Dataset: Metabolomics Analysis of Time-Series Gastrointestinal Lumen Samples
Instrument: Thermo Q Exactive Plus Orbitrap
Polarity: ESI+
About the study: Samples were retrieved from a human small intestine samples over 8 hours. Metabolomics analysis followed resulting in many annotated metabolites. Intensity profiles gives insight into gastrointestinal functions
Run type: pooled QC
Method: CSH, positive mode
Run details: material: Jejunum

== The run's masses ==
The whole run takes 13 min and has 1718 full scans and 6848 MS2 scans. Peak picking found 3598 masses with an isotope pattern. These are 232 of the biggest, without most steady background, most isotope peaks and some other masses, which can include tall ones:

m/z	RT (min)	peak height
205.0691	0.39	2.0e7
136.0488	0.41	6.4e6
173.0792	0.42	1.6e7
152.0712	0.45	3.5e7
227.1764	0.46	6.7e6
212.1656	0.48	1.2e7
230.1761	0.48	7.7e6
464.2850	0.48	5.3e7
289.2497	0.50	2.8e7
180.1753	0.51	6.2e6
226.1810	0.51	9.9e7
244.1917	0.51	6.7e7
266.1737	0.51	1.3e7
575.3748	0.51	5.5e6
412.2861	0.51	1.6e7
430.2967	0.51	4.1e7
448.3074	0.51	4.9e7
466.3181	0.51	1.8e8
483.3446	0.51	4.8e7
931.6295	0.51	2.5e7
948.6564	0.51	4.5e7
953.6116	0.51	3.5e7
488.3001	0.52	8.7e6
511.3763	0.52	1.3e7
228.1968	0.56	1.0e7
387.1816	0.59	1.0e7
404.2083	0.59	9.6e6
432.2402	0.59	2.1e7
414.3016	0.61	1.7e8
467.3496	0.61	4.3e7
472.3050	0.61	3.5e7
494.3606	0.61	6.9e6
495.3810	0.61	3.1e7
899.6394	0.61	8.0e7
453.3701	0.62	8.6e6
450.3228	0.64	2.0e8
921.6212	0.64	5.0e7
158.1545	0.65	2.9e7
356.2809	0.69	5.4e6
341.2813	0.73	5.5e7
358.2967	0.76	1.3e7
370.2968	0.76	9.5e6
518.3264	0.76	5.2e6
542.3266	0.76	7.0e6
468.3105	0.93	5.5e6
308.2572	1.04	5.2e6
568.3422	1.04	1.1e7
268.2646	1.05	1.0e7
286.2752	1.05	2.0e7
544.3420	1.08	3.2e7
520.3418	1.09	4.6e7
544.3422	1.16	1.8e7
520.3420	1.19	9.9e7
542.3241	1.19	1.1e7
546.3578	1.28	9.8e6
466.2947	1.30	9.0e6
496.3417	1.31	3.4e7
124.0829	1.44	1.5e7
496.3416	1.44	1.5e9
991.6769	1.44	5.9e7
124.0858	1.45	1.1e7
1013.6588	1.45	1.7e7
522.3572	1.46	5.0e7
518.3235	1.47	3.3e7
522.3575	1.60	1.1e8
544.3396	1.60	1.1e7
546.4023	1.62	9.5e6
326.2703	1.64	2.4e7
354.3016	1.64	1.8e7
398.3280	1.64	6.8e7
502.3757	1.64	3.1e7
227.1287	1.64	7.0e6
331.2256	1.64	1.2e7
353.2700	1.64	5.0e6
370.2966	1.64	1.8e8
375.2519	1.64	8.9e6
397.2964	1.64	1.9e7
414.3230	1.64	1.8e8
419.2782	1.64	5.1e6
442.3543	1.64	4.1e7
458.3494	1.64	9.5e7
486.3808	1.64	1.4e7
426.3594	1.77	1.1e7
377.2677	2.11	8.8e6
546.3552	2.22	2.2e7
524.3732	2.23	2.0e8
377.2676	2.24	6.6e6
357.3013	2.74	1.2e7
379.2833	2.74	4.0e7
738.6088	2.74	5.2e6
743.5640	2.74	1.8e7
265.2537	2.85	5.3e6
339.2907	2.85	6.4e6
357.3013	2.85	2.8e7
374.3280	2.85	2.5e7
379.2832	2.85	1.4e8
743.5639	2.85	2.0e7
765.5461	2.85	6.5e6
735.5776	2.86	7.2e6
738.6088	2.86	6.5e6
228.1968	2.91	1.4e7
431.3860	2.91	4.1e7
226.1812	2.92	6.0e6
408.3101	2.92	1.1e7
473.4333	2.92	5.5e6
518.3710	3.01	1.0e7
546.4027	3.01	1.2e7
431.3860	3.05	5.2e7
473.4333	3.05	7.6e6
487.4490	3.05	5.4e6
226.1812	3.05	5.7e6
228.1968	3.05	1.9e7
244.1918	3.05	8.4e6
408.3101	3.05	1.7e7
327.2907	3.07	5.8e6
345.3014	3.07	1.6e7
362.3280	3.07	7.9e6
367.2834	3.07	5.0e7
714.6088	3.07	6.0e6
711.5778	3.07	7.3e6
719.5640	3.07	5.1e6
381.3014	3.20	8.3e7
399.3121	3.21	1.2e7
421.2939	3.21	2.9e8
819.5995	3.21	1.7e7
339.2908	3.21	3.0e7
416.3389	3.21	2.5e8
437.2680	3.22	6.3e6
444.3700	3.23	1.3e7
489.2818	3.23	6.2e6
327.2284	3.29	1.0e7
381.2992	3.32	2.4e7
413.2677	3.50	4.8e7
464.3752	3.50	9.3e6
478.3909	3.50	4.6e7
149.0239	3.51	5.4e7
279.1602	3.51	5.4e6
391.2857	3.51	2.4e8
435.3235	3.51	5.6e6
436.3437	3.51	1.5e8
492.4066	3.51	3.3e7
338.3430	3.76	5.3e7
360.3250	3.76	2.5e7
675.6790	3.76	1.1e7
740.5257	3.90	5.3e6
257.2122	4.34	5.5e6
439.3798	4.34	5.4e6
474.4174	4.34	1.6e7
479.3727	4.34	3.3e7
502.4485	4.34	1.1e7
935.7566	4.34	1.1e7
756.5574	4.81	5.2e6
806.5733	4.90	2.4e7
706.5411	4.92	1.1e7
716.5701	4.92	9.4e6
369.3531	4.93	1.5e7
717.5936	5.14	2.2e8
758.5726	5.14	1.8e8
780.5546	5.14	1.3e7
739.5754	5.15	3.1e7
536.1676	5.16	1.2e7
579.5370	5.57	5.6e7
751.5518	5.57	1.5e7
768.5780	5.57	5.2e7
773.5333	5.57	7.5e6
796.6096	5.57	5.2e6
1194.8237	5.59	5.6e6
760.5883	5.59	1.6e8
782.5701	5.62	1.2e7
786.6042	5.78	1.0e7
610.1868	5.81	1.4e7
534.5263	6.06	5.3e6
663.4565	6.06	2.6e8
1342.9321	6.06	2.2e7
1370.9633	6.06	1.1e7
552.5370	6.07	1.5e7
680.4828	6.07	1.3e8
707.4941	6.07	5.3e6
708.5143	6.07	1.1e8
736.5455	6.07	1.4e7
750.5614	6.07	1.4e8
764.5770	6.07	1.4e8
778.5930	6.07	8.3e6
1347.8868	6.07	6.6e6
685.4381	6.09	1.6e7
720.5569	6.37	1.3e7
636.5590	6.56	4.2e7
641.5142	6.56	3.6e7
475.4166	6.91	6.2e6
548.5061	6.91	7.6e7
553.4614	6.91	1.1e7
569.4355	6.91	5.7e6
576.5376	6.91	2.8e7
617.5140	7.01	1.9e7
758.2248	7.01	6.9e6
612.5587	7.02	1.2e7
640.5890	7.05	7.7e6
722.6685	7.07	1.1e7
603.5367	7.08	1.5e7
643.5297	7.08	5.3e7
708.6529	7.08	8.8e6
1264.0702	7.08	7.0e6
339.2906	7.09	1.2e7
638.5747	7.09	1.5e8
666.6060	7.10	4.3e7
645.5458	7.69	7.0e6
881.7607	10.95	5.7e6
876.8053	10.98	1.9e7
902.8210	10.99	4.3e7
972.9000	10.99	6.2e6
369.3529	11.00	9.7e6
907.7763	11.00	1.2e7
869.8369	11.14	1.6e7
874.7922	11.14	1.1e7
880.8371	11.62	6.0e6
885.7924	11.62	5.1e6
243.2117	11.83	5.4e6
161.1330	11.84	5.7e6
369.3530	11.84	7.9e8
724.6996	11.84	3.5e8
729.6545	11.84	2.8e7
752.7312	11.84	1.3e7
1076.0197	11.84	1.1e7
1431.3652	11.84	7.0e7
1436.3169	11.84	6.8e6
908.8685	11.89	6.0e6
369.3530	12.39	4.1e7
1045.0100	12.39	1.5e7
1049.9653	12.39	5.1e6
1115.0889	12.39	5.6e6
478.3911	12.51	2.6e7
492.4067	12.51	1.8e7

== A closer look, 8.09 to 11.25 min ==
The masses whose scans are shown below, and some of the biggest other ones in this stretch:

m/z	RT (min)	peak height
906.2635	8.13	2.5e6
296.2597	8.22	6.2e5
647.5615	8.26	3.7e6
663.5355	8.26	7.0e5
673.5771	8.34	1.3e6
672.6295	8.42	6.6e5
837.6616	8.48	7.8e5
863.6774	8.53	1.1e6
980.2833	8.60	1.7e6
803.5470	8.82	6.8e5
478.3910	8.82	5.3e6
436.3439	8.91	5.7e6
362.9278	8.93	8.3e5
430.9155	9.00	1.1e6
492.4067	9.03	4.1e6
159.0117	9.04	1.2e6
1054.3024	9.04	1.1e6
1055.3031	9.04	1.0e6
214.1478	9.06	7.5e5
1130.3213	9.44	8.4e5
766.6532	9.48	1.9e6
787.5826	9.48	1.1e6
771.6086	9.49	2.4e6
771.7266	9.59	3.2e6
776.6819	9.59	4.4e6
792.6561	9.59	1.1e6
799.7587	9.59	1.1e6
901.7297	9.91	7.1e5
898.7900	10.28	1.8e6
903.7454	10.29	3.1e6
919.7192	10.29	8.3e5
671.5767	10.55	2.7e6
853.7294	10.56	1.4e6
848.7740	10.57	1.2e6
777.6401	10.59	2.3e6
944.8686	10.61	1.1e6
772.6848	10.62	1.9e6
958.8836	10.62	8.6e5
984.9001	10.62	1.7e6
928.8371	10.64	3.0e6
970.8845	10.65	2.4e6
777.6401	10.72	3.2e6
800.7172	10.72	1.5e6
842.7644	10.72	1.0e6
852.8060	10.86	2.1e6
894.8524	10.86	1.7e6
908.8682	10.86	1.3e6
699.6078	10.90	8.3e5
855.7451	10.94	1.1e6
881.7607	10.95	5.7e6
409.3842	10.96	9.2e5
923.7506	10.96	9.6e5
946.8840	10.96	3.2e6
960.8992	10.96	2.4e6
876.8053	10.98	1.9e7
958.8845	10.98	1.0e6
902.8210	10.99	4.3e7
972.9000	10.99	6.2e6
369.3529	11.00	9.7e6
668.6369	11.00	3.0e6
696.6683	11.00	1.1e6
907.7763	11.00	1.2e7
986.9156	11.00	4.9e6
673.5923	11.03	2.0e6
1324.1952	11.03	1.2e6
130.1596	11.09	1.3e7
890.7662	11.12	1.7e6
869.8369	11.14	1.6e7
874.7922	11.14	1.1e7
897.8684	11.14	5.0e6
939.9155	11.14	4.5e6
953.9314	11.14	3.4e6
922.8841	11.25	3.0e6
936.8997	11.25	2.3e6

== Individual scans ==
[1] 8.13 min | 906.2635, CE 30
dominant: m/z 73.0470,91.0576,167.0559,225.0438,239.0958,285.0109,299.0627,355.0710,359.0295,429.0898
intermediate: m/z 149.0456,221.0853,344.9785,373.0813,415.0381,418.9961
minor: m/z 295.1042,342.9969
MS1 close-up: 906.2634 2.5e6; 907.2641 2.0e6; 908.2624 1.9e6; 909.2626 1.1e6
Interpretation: Reads as siloxane background ion. (p = 0.95)

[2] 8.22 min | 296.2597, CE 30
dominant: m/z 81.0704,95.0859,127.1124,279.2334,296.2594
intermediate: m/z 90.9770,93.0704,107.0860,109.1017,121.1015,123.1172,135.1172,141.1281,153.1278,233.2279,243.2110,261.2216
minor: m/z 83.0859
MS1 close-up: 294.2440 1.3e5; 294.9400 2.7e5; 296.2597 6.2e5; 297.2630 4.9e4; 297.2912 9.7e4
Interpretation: The ion is C18H34NO2+. (p = 0.98).
Annotated peaks: 296.2594 precursor; 279.2334 C18H31O2+ (loss of NH3); 261.2216 C18H29O+ (loss of H2O + NH3); 243.2110 C18H27+ (loss of 2 H2O + NH3); 233.2279 C17H29+ (loss of CH5NO2); 153.1278 C10H17O+; 141.1281 C9H17O+; 135.1172 C10H15+; 127.1124 C8H15O+; 123.1172 C9H15+; 121.1015 C9H13+; 109.1017 C8H13+; 107.0860 C8H11+; 95.0859 C7H11+; 93.0704 C7H9+; 83.0859 C6H11+; 81.0704 C6H9+

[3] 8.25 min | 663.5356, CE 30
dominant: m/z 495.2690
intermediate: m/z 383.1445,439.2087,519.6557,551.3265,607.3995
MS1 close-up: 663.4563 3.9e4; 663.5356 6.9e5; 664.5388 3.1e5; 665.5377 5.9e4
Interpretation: The ion is C39H76KO5+. Another ion of the same compound would help confirm this. Some main peaks are unassigned, so the spectrum may be mixed.

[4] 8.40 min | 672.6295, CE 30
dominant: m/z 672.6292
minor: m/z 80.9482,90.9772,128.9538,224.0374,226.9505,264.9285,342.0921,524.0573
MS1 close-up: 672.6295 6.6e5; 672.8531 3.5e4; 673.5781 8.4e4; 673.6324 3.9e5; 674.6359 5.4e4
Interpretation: Reads as inorganic or metal-containing ion. (p = 0.65)

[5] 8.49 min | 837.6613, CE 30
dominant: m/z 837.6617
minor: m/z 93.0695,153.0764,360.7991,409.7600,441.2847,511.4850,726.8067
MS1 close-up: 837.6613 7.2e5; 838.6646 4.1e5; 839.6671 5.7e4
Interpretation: [M+Na]+ of C51H90O7; probably Sitoindoside I, CCCCCCCCCCCCCCCC(=O)OCC1OC(OC2CCC3(C)C(=CCC4C3CCC3(C)C(C(C)CCC(CC)C(C)C)CCC43)C2)C(O)C(O)C1O or a near isomer. (p = 0.79). Class: Steroids and steroid derivatives. A better scan would help confirm this.
Annotated peaks: 837.6617 precursor; 441.2847 C22H42NaO7+; 153.0764 C5H13O5+; 93.0695 C7H9+
Ranked candidates for C51H90O7 [M+Na]+: 0.24 Sitoindoside I, CCCCCCCCCCCCCCCC(=O)OCC1OC(OC2CCC3(C)C(=CCC4C3CCC3(C)C(C(C)CCC(CC)C(C)C)CCC43)C2)C(O)C(O)C1O; 0.04 CCCCCCCCCCCCCCCC(=O)OC1C(OC2CCC3(C)C(=CCC4C3CCC3(C)C(C(C)CCC(CC)C(C)C)CCC43)C2)OC(CO)C(O)C1O; 0.03 CCCCCCCCCCCCCCCC(=O)OC1C(CO)OC(OC2CCC3(C)C(=CCC4C3CCC3(C)C(C(C)CCC(CC)C(C)C)CCC43)C2)C(O)C1O; 0.03 CCCCCCCCCCCCCCCC(=O)OC1C(O)C(CO)OC(OC2CCC3(C)C(=CCC4C3CCC3(C)C(C(C)CCC(CC)C(C)C)CCC43)C2)C1O; 0.03 CCC(CCC(C)C1CCC2C3CC=C4CC(OC5OC(COC(=O)CCCCCCCCCCCCC(C)C)C(O)C(O)C5O)CCC4(C)C3CCC12C)C(C)C; 0.63 something else

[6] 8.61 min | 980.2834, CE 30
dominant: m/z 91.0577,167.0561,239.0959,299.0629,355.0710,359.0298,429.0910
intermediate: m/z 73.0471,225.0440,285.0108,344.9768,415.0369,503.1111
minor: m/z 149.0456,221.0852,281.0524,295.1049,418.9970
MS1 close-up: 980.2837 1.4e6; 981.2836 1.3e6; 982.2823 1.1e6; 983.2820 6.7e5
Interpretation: Reads as siloxane background ion. (p = 0.95)

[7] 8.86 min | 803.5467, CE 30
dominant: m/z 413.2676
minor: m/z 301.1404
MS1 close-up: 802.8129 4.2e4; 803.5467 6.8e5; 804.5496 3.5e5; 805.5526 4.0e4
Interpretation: Ion formula probably C48H76NaO8+. (p = 0.72).
Annotated peaks: 413.2676 C24H38NaO4+

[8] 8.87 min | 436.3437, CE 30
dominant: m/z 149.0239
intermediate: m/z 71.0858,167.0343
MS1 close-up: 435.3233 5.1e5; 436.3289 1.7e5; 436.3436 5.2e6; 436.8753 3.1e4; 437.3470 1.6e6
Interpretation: Likely formula C26H42O4 ([M+NH4]+, ion C26H46NO4+). (p = 0.93). Class: Benzene and substituted derivatives.
Annotated peaks: 167.0343 C8H7O4+; 149.0239 C8H5O3+; 71.0858 C5H11+
Ranked candidates for C26H42O4 [M+NH4]+: 0.11 Dinonyl phthalate, CCCCCCCCCOC(=O)c1ccccc1C(=O)OCCCCCCCCC; 0.05 Octyl decyl phthalate, CCCCCCCCCCOC(=O)c1ccccc1C(=O)OCCCCCCCC; 0.04 1-O-heptyl 2-O-undecyl benzene-1,2-dicarboxylate, CCCCCCCCCCCOC(=O)c1ccccc1C(=O)OCCCCCCC; 0.03 bis(2-ethylheptyl) benzene-1,2-dicarboxylate, CCCCCC(CC)COC(=O)c1ccccc1C(=O)OCC(CC)CCCCC; 0.77 something else

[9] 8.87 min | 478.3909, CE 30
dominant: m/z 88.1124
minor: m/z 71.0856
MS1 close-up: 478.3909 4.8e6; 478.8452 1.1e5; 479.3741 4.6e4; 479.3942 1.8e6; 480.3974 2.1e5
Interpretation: Ion formula probably C29H52NO4+. (p = 0.89).
Annotated peaks: 88.1124 C5H14N+

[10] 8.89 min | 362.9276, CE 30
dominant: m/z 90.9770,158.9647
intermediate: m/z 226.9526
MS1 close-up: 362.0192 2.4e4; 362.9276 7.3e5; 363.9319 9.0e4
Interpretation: Reads as salt cluster ion. (p = 0.80)

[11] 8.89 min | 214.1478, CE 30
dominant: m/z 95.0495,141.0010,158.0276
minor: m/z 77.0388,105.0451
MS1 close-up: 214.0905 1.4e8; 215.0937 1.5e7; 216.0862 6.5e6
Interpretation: Not annotated. The spectrum may be mixed.

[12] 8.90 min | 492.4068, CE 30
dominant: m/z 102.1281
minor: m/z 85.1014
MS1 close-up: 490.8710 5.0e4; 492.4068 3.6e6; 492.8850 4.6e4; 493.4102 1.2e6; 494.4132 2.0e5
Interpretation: Ion formula probably C30H54NO4+. (p = 0.81).
Annotated peaks: 85.1014 C6H13+

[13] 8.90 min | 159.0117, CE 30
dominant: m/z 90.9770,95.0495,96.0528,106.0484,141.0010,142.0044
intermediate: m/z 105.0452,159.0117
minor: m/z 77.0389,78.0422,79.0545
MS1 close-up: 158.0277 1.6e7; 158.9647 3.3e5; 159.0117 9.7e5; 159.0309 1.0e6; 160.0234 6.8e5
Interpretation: The ion is C6H7O3S+. Some main peaks are unassigned, so the spectrum may be mixed. The spectrum may be mixed.

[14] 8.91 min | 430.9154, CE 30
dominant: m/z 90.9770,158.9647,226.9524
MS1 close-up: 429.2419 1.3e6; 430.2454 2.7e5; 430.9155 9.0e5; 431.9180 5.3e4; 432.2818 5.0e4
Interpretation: Reads as salt cluster ion. (p = 0.84)

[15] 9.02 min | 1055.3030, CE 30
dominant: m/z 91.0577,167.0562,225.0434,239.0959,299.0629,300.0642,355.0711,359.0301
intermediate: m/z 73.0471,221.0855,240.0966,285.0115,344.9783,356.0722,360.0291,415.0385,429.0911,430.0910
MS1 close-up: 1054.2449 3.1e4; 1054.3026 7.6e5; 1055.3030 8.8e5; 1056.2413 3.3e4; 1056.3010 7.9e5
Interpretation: Reads as siloxane background ion. (p = 0.95)

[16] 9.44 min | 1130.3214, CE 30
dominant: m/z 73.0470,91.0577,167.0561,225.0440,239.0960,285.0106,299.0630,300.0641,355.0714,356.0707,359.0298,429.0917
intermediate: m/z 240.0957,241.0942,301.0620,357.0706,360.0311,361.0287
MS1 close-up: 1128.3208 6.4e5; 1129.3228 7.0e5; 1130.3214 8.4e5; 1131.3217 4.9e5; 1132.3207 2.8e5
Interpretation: Reads as siloxane background ion. (p = 0.95)

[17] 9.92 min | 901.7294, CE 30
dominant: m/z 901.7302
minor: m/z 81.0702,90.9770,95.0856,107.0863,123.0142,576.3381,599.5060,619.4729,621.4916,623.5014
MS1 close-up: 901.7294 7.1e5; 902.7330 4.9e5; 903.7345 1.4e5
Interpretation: Ion formula probably C57H98NaO6+.
Annotated peaks: 901.7302 precursor; 621.4916 C41H65O4+; 599.5060 C39H67O4+; 107.0863 C8H11+; 95.0856 C7H11+; 81.0702 C6H9+

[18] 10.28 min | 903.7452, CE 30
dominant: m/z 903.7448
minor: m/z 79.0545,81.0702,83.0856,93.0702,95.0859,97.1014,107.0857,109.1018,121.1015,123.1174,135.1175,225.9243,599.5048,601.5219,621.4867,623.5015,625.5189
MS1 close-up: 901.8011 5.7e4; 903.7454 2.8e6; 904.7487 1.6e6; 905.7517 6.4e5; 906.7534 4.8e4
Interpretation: Likely formula C57H100O6 ([M+Na]+, ion C57H100NaO6+). (p = 0.98). Class: Glycerolipids.
Annotated peaks: 903.7448 precursor; 625.5189 C39H70NaO4+; 623.5015 C39H68NaO4+; 621.4867 C39H66NaO4+; 601.5219 C39H69O4+; 135.1175 C10H15+; 123.1174 C9H15+; 121.1015 C9H13+; 109.1018 C8H13+; 107.0857 C8H11+; 97.1014 C7H13+; 95.0859 C7H11+; 93.0702 C7H9+; 83.0856 C6H11+; 81.0702 C6H9+; 79.0545 C6H7+

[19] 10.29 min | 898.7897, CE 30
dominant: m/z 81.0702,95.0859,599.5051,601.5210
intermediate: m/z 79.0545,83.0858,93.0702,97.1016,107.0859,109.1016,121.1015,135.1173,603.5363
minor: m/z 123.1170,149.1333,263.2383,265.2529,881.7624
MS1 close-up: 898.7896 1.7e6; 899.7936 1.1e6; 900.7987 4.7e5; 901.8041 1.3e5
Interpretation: Comes out with scan 18, and the two masses fit one molecule, C57H100O6, as [M+Na]+ there and [M+NH4]+ here. [M+NH4]+ of TG 54:5, C57H100O6 (rule-based lipid annotation).
Annotated peaks: 881.7624 C57H101O6+ (loss of NH3); 603.5363 C39H71O4+; 601.5210 C39H69O4+; 599.5051 C39H67O4+; 265.2529 C18H33O+; 263.2383 C18H31O+; 149.1333 C11H17+; 135.1173 C10H15+; 123.1170 C9H15+; 121.1015 C9H13+; 109.1016 C8H13+; 107.0859 C8H11+; 97.1016 C7H13+; 95.0859 C7H11+; 93.0702 C7H9+; 83.0858 C6H11+; 81.0702 C6H9+; 79.0545 C6H7+

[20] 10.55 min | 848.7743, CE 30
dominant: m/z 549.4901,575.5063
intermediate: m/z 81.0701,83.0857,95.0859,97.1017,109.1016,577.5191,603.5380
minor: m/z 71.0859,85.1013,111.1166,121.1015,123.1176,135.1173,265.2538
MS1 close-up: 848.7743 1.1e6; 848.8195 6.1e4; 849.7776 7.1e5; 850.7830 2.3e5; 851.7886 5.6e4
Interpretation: Lipid: TG 50:2 (C53H98O6, [M+NH4]+). Only the total of carbons and double bonds is known.
Annotated peaks: 603.5380 C39H71O4+; 575.5063 C37H67O4+; 549.4901 C35H65O4+; 265.2538 C18H33O+; 135.1173 C10H15+; 123.1176 C9H15+; 121.1015 C9H13+; 111.1166 C8H15+; 109.1016 C8H13+; 97.1017 C7H13+; 95.0859 C7H11+; 85.1013 C6H13+; 83.0857 C6H11+; 81.0701 C6H9+; 71.0859 C5H11+

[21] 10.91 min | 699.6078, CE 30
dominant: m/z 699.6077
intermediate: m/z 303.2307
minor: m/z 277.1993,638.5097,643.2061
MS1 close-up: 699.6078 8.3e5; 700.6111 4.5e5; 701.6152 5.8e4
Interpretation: [M+Na]+ of C47H80O2; probably SE 29:1/18:2, CCCCCC=CCC=CCCCCCCCC(=O)OC1CCC2(C)C(=CCC3C2CCC2(C)C(C(C)CCC(CC)C(C)C)CCC32)C1 or a near isomer. (p = 0.88). Class: Steroids and steroid derivatives. Another ion of the same compound would help confirm this.
Annotated peaks: 699.6077 precursor; 303.2307 C18H32NaO2+

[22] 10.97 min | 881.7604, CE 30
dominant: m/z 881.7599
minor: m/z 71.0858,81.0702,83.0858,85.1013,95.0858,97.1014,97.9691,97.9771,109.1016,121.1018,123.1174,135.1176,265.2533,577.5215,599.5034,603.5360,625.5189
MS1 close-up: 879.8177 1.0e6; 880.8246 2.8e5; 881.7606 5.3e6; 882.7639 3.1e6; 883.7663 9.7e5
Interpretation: Likely formula C55H102O6 ([M+Na]+, ion C55H102NaO6+). (p = 0.91). Class: Glycerolipids.
Annotated peaks: 881.7599 precursor; 625.5189 C39H70NaO4+; 599.5034 C37H68NaO4+; 577.5215 C37H69O4+; 265.2533 C18H33O+; 135.1176 C10H15+; 123.1174 C9H15+; 121.1018 C9H13+; 109.1016 C8H13+; 97.1014 C7H13+; 95.0858 C7H11+; 85.1013 C6H13+; 83.0858 C6H11+; 81.0702 C6H9+; 71.0858 C5H11+

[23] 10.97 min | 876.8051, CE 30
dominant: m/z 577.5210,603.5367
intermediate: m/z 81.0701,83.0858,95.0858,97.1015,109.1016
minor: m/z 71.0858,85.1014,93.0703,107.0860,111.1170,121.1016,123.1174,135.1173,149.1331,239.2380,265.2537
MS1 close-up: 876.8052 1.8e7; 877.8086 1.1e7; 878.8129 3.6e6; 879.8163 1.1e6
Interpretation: Elutes with scan 22, and the two masses fit one molecule, C55H102O6, as [M+Na]+ there and [M+NH4]+ here. Level 3: TG 52:2 | C55H102O6 | [M+NH4]+. Only the total of carbons and double bonds is known.
Annotated peaks: 603.5367 C39H71O4+; 577.5210 C37H69O4+; 265.2537 C18H33O+; 135.1173 C10H15+; 123.1174 C9H15+; 121.1016 C9H13+; 111.1170 C8H15+; 109.1016 C8H13+; 97.1015 C7H13+; 95.0858 C7H11+; 93.0703 C7H9+; 85.1014 C6H13+; 83.0858 C6H11+; 81.0701 C6H9+; 71.0858 C5H11+

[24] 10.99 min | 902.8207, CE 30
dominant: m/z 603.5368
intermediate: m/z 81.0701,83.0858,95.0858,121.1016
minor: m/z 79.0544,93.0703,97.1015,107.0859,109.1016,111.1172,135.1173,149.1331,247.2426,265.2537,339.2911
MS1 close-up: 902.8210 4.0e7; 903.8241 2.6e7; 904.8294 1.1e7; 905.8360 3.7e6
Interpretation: triacylglycerol; TG 54:3; C57H104O6; [M+NH4]+.
Annotated peaks: 603.5368 C39H71O4+; 265.2537 C18H33O+; 149.1331 C11H17+; 135.1173 C10H15+; 121.1016 C9H13+; 111.1172 C8H15+; 109.1016 C8H13+; 97.1015 C7H13+; 95.0858 C7H11+; 93.0703 C7H9+; 83.0858 C6H11+; 81.0701 C6H9+

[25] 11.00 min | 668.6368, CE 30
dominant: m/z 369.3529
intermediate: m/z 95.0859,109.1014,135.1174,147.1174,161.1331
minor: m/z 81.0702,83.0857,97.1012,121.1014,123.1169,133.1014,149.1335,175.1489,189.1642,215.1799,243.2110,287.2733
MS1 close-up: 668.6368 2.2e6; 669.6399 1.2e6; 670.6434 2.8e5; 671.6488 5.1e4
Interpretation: [M+NH4]+ of CE 18:1, C45H78O2 (rule-based lipid annotation).
Annotated peaks: 369.3529 C27H45+; 243.2110 C18H27+; 215.1799 C16H23+; 189.1642 C14H21+; 175.1489 C13H19+; 161.1331 C12H17+; 149.1335 C11H17+; 147.1174 C11H15+; 135.1174 C10H15+; 133.1014 C10H13+; 123.1169 C9H15+; 121.1014 C9H13+; 109.1014 C8H13+; 97.1012 C7H13+; 95.0859 C7H11+; 83.0857 C6H11+; 81.0702 C6H9+

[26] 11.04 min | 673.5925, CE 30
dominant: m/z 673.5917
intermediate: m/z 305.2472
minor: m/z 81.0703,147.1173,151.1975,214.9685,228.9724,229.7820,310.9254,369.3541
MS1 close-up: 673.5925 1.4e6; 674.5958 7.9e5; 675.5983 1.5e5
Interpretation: Likely formula C45H78O2 ([M+Na]+, ion C45H78NaO2+). (p = 0.79). Class: Steroids and steroid derivatives.
Annotated peaks: 673.5917 precursor; 305.2472 C18H34NaO2+; 147.1173 C11H15+; 81.0703 C6H9+

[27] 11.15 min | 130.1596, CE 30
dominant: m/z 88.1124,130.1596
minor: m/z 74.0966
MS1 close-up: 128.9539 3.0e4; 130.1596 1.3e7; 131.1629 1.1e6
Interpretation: The ion is C8H20N+. (p = 1.00). Class: Organonitrogen compounds.
Annotated peaks: 130.1596 precursor; 88.1124 C5H14N+ (loss of C3H6); 74.0966 C4H12N+ (loss of C4H8)

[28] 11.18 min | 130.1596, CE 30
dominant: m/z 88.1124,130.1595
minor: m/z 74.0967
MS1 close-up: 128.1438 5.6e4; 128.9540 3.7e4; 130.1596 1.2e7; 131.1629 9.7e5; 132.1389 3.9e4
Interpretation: The ion is C8H20N+. (p = 1.00). Class: Organonitrogen compounds.
Annotated peaks: 130.1595 precursor; 88.1124 C5H14N+ (loss of C3H6); 74.0967 C4H12N+ (loss of C4H8)

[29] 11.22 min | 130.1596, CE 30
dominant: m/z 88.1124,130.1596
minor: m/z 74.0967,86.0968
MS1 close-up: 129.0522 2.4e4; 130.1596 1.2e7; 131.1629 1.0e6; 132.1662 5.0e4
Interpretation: The ion is C8H20N+. (p = 1.00). Class: Organonitrogen compounds.
Annotated peaks: 130.1596 precursor; 88.1124 C5H14N+ (loss of C3H6); 74.0967 C4H12N+ (loss of C4H8)

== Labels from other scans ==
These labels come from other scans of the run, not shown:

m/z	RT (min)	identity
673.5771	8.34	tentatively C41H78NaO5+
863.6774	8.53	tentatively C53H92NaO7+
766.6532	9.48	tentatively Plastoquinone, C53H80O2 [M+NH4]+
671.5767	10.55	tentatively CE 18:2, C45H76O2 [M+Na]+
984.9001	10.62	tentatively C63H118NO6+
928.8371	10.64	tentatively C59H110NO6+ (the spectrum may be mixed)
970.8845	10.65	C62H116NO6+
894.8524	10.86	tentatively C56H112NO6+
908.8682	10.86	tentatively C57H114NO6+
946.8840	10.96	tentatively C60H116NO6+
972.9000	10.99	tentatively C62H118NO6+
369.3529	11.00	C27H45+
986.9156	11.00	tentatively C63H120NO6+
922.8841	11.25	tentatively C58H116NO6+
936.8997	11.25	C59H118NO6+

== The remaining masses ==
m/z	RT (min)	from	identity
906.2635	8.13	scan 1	probably a siloxane background ion
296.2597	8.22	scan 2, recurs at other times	C18H34NO2+ (perhaps background, or a peak's tail)
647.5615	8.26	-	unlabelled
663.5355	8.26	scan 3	probably C39H76KO5+ (the spectrum may be mixed)
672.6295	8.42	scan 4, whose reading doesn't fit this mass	unlabelled
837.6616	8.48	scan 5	likely Sitoindoside I or an isomer, C51H90O7 [M+Na]+
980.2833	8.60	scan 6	probably a siloxane background ion
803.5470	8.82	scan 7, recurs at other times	tentatively C48H76NaO8+ (perhaps background, or a peak's tail)
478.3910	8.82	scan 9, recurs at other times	tentatively C29H52NO4+ (perhaps background, or a peak's tail)
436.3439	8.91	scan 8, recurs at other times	probably C26H42O4 [M+NH4]+ (perhaps background, or a peak's tail)
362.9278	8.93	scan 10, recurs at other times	probably a salt cluster ion (perhaps background, or a peak's tail)
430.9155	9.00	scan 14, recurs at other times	probably a salt cluster ion (perhaps background, or a peak's tail)
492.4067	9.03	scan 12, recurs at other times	tentatively C30H54NO4+ (perhaps background, or a peak's tail)
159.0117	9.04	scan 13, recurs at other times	probably C6H7O3S+ (the spectrum may be mixed) (perhaps background, or a peak's tail)
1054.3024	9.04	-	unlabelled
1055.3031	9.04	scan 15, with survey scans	probably an isotope peak of 1054.3024
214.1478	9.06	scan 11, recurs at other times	unlabelled (perhaps background, or a peak's tail)
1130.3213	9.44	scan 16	probably a siloxane background ion
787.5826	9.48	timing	probably [M+K]+ of the molecule that gives 766.6532 (tentatively Plastoquinone)
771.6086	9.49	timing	probably [M+Na]+ of the molecule that gives 766.6532 (tentatively Plastoquinone)
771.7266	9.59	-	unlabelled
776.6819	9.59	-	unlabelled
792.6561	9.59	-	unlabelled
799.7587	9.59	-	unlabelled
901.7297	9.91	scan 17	tentatively C57H98NaO6+
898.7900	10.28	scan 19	TG 54:5, C57H100O6 [M+NH4]+
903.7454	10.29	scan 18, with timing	probably [M+Na]+ of the molecule that gives 898.7900 (TG 54:5)
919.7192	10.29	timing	probably [M+K]+ of the molecule that gives 898.7900 (TG 54:5)
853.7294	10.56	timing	probably [M+Na]+ of the molecule that gives 848.7740 (TG 50:2)
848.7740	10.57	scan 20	TG 50:2, C53H98O6 [M+NH4]+
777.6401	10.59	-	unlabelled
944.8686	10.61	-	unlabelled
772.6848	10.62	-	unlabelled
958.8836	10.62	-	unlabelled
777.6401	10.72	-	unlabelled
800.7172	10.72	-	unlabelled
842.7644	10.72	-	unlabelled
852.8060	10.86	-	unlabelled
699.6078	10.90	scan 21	likely SE 29:1/18:2 or an isomer, C47H80O2 [M+Na]+
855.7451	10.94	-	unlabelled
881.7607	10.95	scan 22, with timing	probably [M+Na]+ of the molecule that gives 876.8053 (TG 52:2)
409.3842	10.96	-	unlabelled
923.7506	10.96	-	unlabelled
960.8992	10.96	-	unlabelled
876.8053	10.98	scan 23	TG 52:2, C55H102O6 [M+NH4]+
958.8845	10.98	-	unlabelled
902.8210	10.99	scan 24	TG 54:3, C57H104O6 [M+NH4]+
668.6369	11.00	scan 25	CE 18:1, C45H78O2 [M+NH4]+
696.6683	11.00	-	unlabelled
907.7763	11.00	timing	probably [M+Na]+ of the molecule that gives 902.8210 (TG 54:3)
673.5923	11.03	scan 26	probably C45H78O2 [M+Na]+
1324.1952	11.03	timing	probably [2M+Na]+ of the molecule that gives 673.5923 (C45H78O2)
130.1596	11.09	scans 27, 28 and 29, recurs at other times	C8H20N+ (perhaps background, or a peak's tail)
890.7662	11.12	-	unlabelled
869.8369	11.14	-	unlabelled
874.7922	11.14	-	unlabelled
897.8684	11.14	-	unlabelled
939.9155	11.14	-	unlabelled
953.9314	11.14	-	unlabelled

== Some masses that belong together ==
- At 9.48 min, 3 masses probably come from one molecule, tentatively Plastoquinone (C53H80O2): 766.6532 [M+NH4]+, 771.6086 [M+Na]+ and 787.5826 [M+K]+.
- At 10.28 min, 3 masses probably come from one molecule, TG 54:5 (C57H100O6): 898.7900 [M+NH4]+, 903.7454 [M+Na]+ and 919.7192 [M+K]+.
- At 10.57 min, 2 masses probably come from one molecule, TG 50:2 (C53H98O6): 848.7740 [M+NH4]+ and 853.7294 [M+Na]+.
- At 10.98 min, 2 masses probably come from one molecule, TG 52:2 (C55H102O6): 876.8053 [M+NH4]+ and 881.7607 [M+Na]+.
- At 10.99 min, 2 masses probably come from one molecule, TG 54:3 (C57H104O6): 902.8210 [M+NH4]+ and 907.7763 [M+Na]+.
- At 11.03 min, 2 masses probably come from one molecule, C45H78O2: 673.5923 [M+Na]+ and 1324.1952 [2M+Na]+.